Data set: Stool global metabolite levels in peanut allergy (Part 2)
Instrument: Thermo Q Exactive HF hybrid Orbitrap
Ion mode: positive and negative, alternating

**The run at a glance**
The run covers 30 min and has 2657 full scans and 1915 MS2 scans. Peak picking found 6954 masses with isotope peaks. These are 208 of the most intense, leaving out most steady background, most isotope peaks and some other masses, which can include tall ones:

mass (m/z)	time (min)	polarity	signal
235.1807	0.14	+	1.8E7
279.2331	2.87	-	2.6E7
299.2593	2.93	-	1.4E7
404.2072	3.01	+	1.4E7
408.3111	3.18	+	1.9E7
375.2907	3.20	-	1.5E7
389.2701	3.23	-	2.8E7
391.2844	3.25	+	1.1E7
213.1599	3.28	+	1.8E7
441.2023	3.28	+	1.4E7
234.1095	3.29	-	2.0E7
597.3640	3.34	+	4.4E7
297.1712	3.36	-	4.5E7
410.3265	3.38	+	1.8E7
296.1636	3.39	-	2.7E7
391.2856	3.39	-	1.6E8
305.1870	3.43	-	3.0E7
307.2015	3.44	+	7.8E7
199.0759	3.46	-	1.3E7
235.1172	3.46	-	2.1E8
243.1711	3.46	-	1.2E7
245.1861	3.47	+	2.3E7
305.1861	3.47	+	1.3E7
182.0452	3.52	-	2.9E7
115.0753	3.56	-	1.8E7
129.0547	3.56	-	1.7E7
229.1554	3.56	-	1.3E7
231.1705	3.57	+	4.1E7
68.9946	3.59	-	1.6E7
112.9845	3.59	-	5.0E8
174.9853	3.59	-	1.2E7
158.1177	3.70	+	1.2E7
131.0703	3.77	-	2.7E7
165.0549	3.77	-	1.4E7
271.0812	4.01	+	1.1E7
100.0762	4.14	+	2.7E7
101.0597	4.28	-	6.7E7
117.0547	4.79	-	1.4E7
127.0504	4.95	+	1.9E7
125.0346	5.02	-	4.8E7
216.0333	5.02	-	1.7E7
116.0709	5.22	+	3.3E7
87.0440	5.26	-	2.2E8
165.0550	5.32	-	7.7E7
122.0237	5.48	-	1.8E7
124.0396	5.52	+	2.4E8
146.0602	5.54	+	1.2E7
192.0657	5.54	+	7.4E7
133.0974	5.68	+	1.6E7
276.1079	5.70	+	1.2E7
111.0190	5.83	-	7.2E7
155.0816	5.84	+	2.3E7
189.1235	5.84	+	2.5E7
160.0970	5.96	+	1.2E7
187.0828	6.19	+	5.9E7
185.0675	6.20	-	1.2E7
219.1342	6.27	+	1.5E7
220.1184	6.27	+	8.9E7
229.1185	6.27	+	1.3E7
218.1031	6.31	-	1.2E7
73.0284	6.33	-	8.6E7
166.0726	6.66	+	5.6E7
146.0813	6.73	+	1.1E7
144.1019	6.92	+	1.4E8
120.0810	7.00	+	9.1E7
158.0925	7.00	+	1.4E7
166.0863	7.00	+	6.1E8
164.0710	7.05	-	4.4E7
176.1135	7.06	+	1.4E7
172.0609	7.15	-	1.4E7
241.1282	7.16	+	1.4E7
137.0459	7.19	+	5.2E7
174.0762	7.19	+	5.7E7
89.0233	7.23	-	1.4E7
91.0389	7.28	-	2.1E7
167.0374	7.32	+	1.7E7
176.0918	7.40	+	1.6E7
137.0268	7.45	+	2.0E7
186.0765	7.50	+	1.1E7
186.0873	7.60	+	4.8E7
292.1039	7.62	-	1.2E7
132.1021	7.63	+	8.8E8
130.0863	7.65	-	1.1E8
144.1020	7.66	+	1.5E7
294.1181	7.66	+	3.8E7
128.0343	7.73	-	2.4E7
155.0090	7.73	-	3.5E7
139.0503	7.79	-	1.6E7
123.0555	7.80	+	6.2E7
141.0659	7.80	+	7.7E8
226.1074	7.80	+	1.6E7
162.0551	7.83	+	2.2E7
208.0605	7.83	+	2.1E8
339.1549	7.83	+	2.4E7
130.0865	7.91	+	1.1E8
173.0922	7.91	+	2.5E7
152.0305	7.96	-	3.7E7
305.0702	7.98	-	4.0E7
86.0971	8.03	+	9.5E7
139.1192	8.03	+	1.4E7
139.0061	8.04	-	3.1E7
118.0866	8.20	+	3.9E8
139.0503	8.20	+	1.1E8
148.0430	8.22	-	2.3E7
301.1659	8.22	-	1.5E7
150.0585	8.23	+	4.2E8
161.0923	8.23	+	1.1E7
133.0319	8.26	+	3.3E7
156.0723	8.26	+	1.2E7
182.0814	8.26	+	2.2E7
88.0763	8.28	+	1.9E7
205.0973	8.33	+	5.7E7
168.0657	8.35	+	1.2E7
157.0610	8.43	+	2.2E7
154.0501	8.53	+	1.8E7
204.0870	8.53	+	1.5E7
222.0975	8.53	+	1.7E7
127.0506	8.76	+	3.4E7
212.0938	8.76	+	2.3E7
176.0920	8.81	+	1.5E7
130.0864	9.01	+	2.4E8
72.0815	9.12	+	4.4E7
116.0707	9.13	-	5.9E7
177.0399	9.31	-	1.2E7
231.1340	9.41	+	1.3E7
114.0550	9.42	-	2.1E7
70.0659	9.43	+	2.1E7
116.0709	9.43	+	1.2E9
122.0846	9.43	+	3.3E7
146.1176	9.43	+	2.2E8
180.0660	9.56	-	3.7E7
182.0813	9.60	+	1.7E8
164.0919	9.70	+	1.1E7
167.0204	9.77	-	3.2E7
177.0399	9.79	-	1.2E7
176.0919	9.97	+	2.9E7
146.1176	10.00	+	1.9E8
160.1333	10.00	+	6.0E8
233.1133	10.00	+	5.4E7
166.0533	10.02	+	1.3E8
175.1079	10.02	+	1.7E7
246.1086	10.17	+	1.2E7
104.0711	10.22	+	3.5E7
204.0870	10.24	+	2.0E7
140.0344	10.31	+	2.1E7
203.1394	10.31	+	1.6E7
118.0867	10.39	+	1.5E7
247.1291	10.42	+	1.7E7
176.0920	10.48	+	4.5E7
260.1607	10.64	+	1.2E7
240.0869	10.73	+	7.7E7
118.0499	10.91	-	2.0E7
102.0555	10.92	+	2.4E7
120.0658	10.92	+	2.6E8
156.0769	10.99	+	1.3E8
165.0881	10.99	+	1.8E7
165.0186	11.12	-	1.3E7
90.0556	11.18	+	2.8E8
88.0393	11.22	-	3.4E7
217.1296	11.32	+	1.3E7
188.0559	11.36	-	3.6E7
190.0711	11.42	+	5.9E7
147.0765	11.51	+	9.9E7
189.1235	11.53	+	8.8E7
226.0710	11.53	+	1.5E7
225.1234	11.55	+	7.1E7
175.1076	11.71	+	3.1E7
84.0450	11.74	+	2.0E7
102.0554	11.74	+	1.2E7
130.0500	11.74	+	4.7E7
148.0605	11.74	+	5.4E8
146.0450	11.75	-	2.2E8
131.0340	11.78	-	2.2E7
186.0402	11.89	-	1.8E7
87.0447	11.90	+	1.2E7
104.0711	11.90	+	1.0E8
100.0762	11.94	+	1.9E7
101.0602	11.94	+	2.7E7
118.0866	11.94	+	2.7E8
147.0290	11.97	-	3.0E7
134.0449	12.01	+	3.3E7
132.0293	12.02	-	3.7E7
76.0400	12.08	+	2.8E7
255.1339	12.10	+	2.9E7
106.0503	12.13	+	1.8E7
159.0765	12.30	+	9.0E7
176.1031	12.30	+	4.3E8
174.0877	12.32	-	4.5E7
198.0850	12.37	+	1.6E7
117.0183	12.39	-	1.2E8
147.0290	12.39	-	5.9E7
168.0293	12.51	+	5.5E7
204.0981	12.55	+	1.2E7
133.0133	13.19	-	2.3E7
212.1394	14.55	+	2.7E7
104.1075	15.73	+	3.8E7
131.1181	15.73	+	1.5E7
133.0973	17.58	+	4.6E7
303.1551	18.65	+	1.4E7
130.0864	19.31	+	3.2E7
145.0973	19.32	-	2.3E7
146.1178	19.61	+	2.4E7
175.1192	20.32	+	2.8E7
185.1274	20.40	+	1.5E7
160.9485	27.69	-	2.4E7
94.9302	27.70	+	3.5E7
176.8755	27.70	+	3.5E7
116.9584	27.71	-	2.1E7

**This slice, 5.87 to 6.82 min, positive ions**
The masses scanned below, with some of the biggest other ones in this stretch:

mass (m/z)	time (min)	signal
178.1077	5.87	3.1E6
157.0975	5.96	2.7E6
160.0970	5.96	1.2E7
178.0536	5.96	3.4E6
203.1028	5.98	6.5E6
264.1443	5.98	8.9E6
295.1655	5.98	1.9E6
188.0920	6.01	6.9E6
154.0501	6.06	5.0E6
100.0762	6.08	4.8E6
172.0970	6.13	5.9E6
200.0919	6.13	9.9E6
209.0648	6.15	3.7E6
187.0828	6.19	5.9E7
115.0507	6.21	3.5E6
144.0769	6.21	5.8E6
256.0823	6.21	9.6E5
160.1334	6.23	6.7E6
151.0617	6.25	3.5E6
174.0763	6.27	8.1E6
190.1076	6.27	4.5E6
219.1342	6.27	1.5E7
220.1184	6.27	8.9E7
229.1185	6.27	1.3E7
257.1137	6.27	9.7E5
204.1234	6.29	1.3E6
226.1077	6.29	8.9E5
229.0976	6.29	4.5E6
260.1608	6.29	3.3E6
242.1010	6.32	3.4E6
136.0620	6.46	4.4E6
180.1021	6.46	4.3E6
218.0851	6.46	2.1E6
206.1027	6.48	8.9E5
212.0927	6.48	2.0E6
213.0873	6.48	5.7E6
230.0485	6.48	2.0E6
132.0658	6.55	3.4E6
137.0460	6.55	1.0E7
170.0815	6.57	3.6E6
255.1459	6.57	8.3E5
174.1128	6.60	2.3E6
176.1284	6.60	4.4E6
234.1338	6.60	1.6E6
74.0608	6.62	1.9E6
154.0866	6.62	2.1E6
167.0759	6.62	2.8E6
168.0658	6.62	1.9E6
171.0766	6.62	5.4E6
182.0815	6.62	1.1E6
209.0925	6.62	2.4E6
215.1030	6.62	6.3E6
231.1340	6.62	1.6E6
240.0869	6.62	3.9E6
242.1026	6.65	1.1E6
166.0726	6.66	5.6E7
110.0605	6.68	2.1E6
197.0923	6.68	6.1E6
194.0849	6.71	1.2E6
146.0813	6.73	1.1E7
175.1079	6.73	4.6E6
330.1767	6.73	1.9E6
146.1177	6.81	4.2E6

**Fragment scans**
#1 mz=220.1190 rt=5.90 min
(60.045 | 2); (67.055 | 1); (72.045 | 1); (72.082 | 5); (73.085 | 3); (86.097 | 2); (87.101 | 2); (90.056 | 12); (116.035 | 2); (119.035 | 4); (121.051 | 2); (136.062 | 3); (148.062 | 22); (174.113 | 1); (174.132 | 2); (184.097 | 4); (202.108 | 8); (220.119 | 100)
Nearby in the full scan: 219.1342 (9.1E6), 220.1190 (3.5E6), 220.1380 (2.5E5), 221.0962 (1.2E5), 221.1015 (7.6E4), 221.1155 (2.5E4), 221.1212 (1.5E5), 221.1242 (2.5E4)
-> Mass differences fit H2O to 202.108. Tentatively Zeatin, CC(=CCNc1nc[nH]c2ncnc1-2)CO (C10H13N5O, [M+H]+). (p = 0.58).
Structure candidates for C10H13N5O [M+H]+, most likely first: Zeatin, CC(=CCNc1nc[nH]c2ncnc1-2)CO: 58%; none of these: 42%

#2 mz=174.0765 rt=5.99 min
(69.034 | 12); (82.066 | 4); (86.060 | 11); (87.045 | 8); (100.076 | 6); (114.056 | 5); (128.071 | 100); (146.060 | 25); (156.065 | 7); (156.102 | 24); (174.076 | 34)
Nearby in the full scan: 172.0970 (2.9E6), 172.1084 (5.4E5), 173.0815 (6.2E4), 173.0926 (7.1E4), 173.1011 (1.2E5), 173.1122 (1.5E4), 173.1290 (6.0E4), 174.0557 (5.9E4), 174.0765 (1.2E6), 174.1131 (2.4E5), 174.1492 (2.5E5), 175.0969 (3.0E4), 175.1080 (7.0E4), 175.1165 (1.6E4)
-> The ion is C7H12NO4+. (p = 0.99)

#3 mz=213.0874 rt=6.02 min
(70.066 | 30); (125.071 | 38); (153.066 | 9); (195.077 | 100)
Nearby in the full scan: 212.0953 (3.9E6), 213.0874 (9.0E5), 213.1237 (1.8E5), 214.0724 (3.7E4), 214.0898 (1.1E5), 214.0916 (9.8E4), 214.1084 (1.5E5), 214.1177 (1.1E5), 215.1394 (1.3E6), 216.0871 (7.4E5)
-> Mass differences fit H2O to 195.077. [M+H]+ of C9H12N2O4; a weak lead is O=C(O)CC1NC(=O)C2CCCN2C1=O or something close to it. (p = 0.57) Class: Carboxylic acids and derivatives.

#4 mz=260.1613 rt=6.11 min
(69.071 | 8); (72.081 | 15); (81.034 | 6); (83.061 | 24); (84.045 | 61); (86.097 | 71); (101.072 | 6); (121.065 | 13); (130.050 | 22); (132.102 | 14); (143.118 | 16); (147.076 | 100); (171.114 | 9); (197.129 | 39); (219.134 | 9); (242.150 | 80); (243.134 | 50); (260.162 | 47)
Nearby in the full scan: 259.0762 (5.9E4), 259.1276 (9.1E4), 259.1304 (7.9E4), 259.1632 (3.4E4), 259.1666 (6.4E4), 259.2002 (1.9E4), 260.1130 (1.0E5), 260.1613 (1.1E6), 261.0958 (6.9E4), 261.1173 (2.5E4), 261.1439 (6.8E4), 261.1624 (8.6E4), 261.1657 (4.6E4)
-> C11H22N3O4+; most likely C11H21N3O4 as [M+H]+. No structure assigned. (p = 0.99). Class: Carboxylic acids and derivatives.
Structure candidates for C11H21N3O4 [M+H]+, most likely first: Gln-Ile, CCC(C)C(NC(=O)C(N)CCC(N)=O)C(=O)O: 6%; Gln-Leu, CC(C)CC(NC(=O)C(N)CCC(N)=O)C(=O)O: 5%; none of these: 89%

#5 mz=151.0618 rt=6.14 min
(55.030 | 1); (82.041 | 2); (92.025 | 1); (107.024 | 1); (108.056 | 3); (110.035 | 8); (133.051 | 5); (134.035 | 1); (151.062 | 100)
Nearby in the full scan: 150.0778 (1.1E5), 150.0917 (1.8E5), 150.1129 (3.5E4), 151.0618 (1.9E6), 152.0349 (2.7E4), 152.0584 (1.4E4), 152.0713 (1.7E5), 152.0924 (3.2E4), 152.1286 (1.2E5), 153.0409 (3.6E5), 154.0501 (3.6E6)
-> Level 3: related to the [M+H]+ ion of Hypoxanthine, O=c1[nH]cnc2[nH]cnc12, with +CH2 (+14.0157 Da). (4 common, 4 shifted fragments) Likely C6H6N4O, observed as [M+H]+. Suggests one more CH2 (methylated form or homolog).

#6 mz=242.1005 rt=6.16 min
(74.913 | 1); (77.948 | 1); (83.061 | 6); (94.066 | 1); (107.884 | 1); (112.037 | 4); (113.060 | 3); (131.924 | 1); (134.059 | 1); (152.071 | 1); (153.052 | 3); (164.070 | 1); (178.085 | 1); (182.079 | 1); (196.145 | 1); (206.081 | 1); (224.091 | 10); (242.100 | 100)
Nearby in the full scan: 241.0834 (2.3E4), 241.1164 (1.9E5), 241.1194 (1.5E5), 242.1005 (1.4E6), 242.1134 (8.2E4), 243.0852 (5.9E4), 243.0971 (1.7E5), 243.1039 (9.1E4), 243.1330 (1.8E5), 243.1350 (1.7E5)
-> This mass peaks at the same time as that of scan 1, and together they fit one molecule, C10H13N5O, as [M+H]+ there and [M+Na]+ here. Going by this scan only: Mass differences fit H2O to 224.091. [M+Na]+ of C9H17NO5; a weak lead is pantothenic acid, CC(C)(CO)C(O)C(=O)NCCC(=O)O or something close to it. (p = 0.56).
Structure candidates for C9H17NO5 [M+Na]+, most likely first: pantothenic acid, CC(C)(CO)C(O)C(=O)NCCC(=O)O: 34%; none of these: 66%

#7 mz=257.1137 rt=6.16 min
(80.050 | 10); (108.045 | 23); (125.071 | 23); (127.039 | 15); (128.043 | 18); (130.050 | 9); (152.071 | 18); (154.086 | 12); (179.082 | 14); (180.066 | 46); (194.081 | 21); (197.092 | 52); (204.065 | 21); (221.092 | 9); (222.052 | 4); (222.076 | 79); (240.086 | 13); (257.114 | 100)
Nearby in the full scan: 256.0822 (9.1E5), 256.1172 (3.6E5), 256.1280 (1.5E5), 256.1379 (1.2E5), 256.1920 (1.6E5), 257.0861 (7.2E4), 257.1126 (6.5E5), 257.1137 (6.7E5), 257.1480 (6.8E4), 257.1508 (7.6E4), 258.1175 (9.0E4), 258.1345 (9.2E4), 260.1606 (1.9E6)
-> Mass differences fit H2O + NH3 to 222.076, C2H4O2 to 197.092. C11H17N2O5+; most likely C11H16N2O5 as [M+H]+. No structure assigned. (p = 0.80) The spectrum may be mixed.
Structure candidates for C11H16N2O5 [M+H]+, most likely first: 1-(beta-Ribofuranosyl)-1,4-dihydronicotinamide, NC(=O)C1=CN(C2OC(CO)C(O)C2O)C=CC1: 46%; NC(=O)C1(C2OC(CO)C(O)C2O)C=CC=CN1: 6%; NC(=O)C1=CN(C2(O)COC(CO)C2O)C=CC1: 4%; none of these: 44%

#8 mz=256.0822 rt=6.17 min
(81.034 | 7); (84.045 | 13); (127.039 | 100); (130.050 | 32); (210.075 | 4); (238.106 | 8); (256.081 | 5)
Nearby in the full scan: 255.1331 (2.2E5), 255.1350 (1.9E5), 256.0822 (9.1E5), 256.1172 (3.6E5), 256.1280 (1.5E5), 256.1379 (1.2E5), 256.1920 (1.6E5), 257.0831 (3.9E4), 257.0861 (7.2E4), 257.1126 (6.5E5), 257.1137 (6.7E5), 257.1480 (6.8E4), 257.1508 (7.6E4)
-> C11H14NO6+; most likely C11H13NO6 as [M+H]+. No structure assigned. (p = 0.78)

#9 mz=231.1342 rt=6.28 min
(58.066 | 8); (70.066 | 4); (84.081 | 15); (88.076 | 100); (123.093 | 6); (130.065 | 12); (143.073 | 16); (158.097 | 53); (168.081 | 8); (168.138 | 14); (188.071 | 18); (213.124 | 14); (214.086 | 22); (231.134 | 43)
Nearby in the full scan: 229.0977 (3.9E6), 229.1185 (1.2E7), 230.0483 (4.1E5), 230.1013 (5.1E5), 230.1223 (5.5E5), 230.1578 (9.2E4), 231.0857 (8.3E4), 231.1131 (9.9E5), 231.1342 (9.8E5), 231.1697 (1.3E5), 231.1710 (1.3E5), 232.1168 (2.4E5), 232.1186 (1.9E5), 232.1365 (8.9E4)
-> Ion formula probably C10H19N2O4+. (p = 0.67) Class: Carboxylic acids and derivatives. The spectrum may be mixed.

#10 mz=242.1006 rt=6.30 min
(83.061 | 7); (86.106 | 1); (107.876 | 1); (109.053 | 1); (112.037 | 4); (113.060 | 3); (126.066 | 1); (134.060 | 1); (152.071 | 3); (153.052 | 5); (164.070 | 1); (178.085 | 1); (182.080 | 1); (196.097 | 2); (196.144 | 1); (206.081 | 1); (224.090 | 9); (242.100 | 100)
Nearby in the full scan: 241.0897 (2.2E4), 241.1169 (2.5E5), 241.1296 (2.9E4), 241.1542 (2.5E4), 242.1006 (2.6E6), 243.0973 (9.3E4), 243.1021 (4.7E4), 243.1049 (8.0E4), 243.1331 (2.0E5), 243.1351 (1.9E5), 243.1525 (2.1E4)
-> This mass peaks at the same time as that of scan 1, and the two masses fit one molecule, C10H13N5O, as [M+H]+ there and [M+Na]+ here. Without that clue: Mass differences fit H2O to 224.090, C2H4O2 to 182.080. [M+Na]+ of C9H17NO5; a weak lead is pantothenic acid, CC(C)(CO)C(O)C(=O)NCCC(=O)O or something close to it. (p = 0.56).
Structure candidates for C9H17NO5 [M+Na]+, most likely first: pantothenic acid, CC(C)(CO)C(O)C(=O)NCCC(=O)O: 34%; none of these: 66%

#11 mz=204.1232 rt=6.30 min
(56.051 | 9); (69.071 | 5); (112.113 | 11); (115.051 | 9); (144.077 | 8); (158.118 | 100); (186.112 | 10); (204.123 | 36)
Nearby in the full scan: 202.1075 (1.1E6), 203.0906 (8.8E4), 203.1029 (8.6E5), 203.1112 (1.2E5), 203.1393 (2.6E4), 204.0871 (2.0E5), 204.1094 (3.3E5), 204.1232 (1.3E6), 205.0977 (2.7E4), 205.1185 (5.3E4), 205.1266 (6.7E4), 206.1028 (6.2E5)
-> The ion is C9H18NO4+. (p = 1.00) Class: Carboxylic acids and derivatives.

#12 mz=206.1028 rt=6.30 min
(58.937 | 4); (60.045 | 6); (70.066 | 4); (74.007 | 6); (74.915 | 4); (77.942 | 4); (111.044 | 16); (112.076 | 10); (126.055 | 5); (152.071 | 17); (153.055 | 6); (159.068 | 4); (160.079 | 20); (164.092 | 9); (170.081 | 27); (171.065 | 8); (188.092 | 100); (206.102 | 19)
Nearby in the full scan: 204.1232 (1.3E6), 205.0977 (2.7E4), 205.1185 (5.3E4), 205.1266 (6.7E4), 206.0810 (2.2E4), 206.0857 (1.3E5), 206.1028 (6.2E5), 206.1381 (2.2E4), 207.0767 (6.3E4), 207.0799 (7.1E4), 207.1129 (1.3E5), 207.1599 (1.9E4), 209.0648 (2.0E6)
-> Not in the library, but it fragments like swainsonine (OC1CN2CCCC(O)C2C1O) offset by +31.9898 = +O2. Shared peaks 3, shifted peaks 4. Likely C8H15NO5, observed as [M+H]+. The link is tentative.

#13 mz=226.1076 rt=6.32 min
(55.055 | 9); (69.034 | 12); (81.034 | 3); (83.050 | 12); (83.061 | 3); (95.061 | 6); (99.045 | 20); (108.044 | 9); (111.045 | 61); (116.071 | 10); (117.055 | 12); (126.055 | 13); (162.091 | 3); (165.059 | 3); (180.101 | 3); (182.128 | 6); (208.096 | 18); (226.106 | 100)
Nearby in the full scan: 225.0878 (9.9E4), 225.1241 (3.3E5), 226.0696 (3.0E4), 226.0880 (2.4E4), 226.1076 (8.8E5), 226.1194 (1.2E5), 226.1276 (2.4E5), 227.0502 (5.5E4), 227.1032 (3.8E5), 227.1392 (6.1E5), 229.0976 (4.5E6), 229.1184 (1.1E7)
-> C11H16NO4+; most likely C11H15NO4 as [M+H]+. No structure assigned. (p = 0.93).
Structure candidates for C11H15NO4 [M+H]+, most likely first: O=C(O)C1CCCN1Cc1ccc(CO)o1: 45%; none of these: 55%

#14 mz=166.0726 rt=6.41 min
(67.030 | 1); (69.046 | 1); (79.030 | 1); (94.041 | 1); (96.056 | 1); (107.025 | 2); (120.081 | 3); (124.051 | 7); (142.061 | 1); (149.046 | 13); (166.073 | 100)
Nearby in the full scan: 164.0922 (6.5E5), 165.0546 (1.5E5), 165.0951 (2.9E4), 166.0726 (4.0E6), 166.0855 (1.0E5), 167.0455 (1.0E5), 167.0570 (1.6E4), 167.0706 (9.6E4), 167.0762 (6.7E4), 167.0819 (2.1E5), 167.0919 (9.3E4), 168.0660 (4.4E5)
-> Level 2: 7-MeG | C6H7N5O | [M+H]+ | n1cn(C)c2c(O)nc(=N)[nH]c12

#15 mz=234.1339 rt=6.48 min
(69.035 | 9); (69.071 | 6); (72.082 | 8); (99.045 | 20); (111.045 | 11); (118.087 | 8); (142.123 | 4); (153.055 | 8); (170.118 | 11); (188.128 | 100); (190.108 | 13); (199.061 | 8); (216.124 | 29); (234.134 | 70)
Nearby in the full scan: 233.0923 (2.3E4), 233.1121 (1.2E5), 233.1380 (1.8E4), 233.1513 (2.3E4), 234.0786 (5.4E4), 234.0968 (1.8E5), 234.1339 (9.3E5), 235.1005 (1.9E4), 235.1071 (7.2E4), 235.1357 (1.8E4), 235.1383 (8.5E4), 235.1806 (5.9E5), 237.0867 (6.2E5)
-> C10H20NO5+; most likely C10H19NO5 as [M+H]+. No structure assigned. (p = 0.95)

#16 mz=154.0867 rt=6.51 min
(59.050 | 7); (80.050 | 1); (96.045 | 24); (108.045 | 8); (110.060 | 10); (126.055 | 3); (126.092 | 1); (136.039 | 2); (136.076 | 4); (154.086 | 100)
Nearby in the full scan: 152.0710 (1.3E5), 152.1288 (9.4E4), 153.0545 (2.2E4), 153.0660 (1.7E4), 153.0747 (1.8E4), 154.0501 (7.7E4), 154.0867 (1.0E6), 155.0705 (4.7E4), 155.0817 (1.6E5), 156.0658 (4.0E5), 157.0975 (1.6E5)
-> The ion is C8H12NO2+. (p = 1.00)

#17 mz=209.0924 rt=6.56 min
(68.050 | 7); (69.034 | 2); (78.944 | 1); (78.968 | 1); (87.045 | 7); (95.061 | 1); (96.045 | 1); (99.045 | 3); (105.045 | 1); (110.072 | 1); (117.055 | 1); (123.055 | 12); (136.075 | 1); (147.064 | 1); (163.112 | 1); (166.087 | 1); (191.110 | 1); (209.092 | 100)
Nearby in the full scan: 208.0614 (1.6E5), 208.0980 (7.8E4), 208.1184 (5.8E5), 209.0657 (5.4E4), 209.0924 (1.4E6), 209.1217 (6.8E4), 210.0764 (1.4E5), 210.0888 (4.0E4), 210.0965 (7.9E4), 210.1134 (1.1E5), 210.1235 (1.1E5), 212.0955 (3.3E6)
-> C10H13N2O3+; most likely C8H9NO3 as [M+CH3CN+H]+. No structure assigned. Another ion of the same compound would help confirm this. (p = 0.75)

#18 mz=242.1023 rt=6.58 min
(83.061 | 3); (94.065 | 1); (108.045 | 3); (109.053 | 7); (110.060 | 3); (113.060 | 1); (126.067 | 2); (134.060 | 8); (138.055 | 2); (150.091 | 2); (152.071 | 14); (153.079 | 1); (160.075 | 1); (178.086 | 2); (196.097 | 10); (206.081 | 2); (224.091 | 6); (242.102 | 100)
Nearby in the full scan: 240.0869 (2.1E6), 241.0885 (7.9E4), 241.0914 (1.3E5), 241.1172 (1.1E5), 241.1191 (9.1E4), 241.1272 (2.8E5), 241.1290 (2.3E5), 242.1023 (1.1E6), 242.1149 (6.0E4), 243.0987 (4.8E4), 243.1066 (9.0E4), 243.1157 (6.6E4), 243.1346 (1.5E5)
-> Mass differences fit H2O to 224.091, 2 H2O to 206.081, CH2O2 to 196.097, C5H8O4 to 110.060. Fragments with one fitting formula: 94.065 C6H8N+, 83.061 C4H7N2+. No confident formula. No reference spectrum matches.

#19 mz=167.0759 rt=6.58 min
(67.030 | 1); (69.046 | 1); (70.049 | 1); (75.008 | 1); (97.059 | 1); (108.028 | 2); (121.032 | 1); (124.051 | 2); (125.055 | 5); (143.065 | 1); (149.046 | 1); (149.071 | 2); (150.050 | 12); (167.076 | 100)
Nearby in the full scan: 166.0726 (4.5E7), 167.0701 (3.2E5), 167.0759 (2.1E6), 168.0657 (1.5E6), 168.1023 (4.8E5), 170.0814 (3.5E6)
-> Mass differences fit NH3 to 150.050. The ion is C6H8N5O+. What was isolated is the M+1 isotope of that ion.

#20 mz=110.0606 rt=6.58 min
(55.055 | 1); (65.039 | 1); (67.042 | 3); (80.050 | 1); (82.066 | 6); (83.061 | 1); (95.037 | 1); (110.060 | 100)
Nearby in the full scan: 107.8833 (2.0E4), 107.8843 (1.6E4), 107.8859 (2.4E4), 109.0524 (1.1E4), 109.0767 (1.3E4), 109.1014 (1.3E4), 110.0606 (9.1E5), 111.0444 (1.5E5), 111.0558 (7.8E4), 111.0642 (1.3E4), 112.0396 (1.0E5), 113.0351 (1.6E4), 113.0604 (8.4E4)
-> Elutes with scan 16, whose fragments include this mass, so it may be a piece formed before the scan. Going by this scan only: C6H8NO+; most likely C6H7NO as [M+H]+. No structure assigned. (p = 0.96). Class: Pyridines and derivatives.
Structure candidates for C6H7NO [M+H]+, most likely first: 3-Hydroxy-2-methylpyridine, Cc1ncccc1O: 28%; 6-Methyl-3-hydroxypyridine, Cc1ccc(O)cn1: 4%; none of these: 68%

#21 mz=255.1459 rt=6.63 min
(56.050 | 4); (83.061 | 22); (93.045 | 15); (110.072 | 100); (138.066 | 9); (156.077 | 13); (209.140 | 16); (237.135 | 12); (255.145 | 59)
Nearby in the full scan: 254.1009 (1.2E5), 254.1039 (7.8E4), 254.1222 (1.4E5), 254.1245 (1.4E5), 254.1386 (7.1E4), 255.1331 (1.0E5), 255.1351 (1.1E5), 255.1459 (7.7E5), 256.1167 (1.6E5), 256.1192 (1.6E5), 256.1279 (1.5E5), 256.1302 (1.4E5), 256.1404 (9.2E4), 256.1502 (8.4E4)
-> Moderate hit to histidyl-dl-valine, CC(C)C(NC(=O)C(N)Cc1cnc[nH]1)C(=O)O; C11H18N4O3 as [M+H]+. The formula is firmer than the structure.

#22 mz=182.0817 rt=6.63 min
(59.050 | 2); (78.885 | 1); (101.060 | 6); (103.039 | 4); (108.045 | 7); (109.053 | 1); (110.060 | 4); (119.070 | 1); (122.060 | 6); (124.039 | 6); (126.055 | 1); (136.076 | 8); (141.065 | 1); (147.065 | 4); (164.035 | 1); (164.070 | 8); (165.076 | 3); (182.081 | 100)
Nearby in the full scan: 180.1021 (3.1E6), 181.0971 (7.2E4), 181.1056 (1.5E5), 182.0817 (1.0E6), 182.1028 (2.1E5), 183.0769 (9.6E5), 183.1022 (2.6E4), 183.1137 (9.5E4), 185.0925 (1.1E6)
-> Ion formula probably C9H12NO3+. Another ion of the same compound would help confirm this. (p = 0.73)

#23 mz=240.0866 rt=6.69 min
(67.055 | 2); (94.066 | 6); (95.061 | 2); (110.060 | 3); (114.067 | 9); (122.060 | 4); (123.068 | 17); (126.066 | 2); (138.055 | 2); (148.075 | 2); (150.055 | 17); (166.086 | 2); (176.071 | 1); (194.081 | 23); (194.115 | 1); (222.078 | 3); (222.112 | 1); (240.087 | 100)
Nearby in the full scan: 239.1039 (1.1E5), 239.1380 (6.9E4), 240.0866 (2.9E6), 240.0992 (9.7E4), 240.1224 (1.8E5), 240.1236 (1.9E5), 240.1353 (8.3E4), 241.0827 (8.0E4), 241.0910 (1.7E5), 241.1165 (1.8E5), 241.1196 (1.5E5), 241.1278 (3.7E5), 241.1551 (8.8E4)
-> C11H14NO5+; most likely C11H13NO5 as [M+H]+. No structure assigned. (p = 0.81)

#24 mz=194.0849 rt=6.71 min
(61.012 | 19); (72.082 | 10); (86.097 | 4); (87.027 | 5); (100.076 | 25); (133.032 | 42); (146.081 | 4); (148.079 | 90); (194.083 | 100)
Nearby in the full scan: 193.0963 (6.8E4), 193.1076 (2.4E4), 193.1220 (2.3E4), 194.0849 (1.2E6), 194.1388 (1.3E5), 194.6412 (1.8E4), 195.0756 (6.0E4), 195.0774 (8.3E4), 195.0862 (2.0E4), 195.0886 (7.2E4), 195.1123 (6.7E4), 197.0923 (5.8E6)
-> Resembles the [M+H]+ spectrum of Methionine (CSCCC(N)C(=O)O, m/z 150.0583); the precursor differs by +C2H4O. (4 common, 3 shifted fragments) Formula C7H15NO3S, [M+H]+. Treat the relationship as a lead only.

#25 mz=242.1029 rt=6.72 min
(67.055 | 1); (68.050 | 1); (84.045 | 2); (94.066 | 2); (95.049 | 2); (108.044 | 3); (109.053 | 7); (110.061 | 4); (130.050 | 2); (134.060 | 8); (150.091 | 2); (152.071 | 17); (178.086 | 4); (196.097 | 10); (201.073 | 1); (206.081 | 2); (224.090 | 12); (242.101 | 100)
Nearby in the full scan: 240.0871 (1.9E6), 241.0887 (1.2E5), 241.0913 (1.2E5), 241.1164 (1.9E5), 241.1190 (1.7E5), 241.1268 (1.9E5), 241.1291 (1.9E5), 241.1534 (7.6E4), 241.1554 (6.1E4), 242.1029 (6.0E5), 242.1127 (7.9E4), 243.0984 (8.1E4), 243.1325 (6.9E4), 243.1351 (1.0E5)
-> Mass differences fit 2 H2O to 206.081, CH2O2 to 196.097, C5H8O4 to 110.061. Fragments with one fitting formula: 130.050 C5H8NO3+, 110.061 C6H8NO+, 94.066 C6H8N+, 84.045 C4H6NO+, 67.055 C5H7+. No confident formula. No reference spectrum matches.

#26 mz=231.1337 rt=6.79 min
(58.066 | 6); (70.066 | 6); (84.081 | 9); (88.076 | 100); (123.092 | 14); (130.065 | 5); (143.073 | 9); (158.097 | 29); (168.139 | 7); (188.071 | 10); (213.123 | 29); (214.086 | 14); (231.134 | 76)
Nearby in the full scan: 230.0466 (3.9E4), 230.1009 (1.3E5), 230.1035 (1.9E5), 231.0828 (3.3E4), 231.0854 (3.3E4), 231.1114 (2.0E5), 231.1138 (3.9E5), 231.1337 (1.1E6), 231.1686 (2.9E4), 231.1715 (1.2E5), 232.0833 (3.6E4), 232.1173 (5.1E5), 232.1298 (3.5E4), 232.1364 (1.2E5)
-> Ion formula probably C10H19N2O4+. (p = 0.67) Class: Carboxylic acids and derivatives.

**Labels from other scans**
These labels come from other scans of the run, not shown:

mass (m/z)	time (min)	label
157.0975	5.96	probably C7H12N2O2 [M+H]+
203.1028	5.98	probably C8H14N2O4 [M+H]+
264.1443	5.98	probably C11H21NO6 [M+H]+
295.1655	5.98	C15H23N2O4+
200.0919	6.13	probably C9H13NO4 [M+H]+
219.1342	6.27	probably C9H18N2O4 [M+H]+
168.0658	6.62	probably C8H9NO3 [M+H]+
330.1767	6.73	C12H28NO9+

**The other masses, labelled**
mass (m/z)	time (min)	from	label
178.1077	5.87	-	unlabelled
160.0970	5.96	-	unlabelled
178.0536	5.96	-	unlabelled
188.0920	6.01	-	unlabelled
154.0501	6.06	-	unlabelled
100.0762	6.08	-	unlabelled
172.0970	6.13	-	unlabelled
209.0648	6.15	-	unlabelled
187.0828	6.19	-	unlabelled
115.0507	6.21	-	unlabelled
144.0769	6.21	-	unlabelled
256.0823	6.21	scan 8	probably C11H13NO6 [M+H]+
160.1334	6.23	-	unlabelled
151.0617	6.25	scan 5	probably C6H6N4O [M+H]+
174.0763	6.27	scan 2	C7H12NO4+
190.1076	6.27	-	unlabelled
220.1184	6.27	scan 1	tentatively Zeatin, C10H13N5O [M+H]+
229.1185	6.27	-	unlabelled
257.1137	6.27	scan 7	probably C11H16N2O5 [M+H]+ (the spectrum may be mixed)
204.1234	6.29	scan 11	C9H18NO4+
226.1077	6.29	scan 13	probably C11H15NO4 [M+H]+
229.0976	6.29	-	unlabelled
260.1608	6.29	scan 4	probably C11H21N3O4 [M+H]+
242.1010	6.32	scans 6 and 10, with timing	tentatively pantothenic acid or an isomer, C9H17NO5 [M+Na]+, though it may just be [M+Na]+ of the molecule that gives 220.1184 (tentatively Zeatin)
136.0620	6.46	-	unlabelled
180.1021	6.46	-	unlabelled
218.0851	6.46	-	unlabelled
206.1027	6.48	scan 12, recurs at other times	probably C8H15NO5 [M+H]+ (perhaps background, or a peak's tail)
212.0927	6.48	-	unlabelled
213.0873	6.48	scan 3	tentatively O=C(O)CC1NC(=O)C2CCCN2C1=O or an isomer, C9H12N2O4 [M+H]+
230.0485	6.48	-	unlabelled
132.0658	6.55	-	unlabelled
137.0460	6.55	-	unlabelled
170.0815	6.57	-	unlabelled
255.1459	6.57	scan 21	tentatively histidyl-dl-valine or an isomer, C11H18N4O3 [M+H]+
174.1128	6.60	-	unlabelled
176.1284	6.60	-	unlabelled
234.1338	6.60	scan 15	probably C10H19NO5 [M+H]+
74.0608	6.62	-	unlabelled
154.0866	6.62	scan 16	C8H12NO2+
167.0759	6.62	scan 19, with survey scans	probably an isotope peak of 166.0726
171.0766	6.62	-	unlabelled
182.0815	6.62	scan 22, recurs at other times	tentatively C9H12NO3+ (perhaps background, or a peak's tail)
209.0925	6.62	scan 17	probably C8H9NO3 [M+CH3CN+H]+
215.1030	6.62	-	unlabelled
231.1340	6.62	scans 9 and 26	tentatively C10H19N2O4+ (the spectrum may be mixed)
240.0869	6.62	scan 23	probably C11H13NO5 [M+H]+
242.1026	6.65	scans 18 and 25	unlabelled
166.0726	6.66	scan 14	putatively 7-MeG, C6H7N5O [M+H]+
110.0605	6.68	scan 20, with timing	C6H8NO+, probably an in-source fragment of the molecule that gives 154.0866 (C8H12NO2+)
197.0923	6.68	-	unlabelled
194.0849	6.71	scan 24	probably C7H15NO3S [M+H]+
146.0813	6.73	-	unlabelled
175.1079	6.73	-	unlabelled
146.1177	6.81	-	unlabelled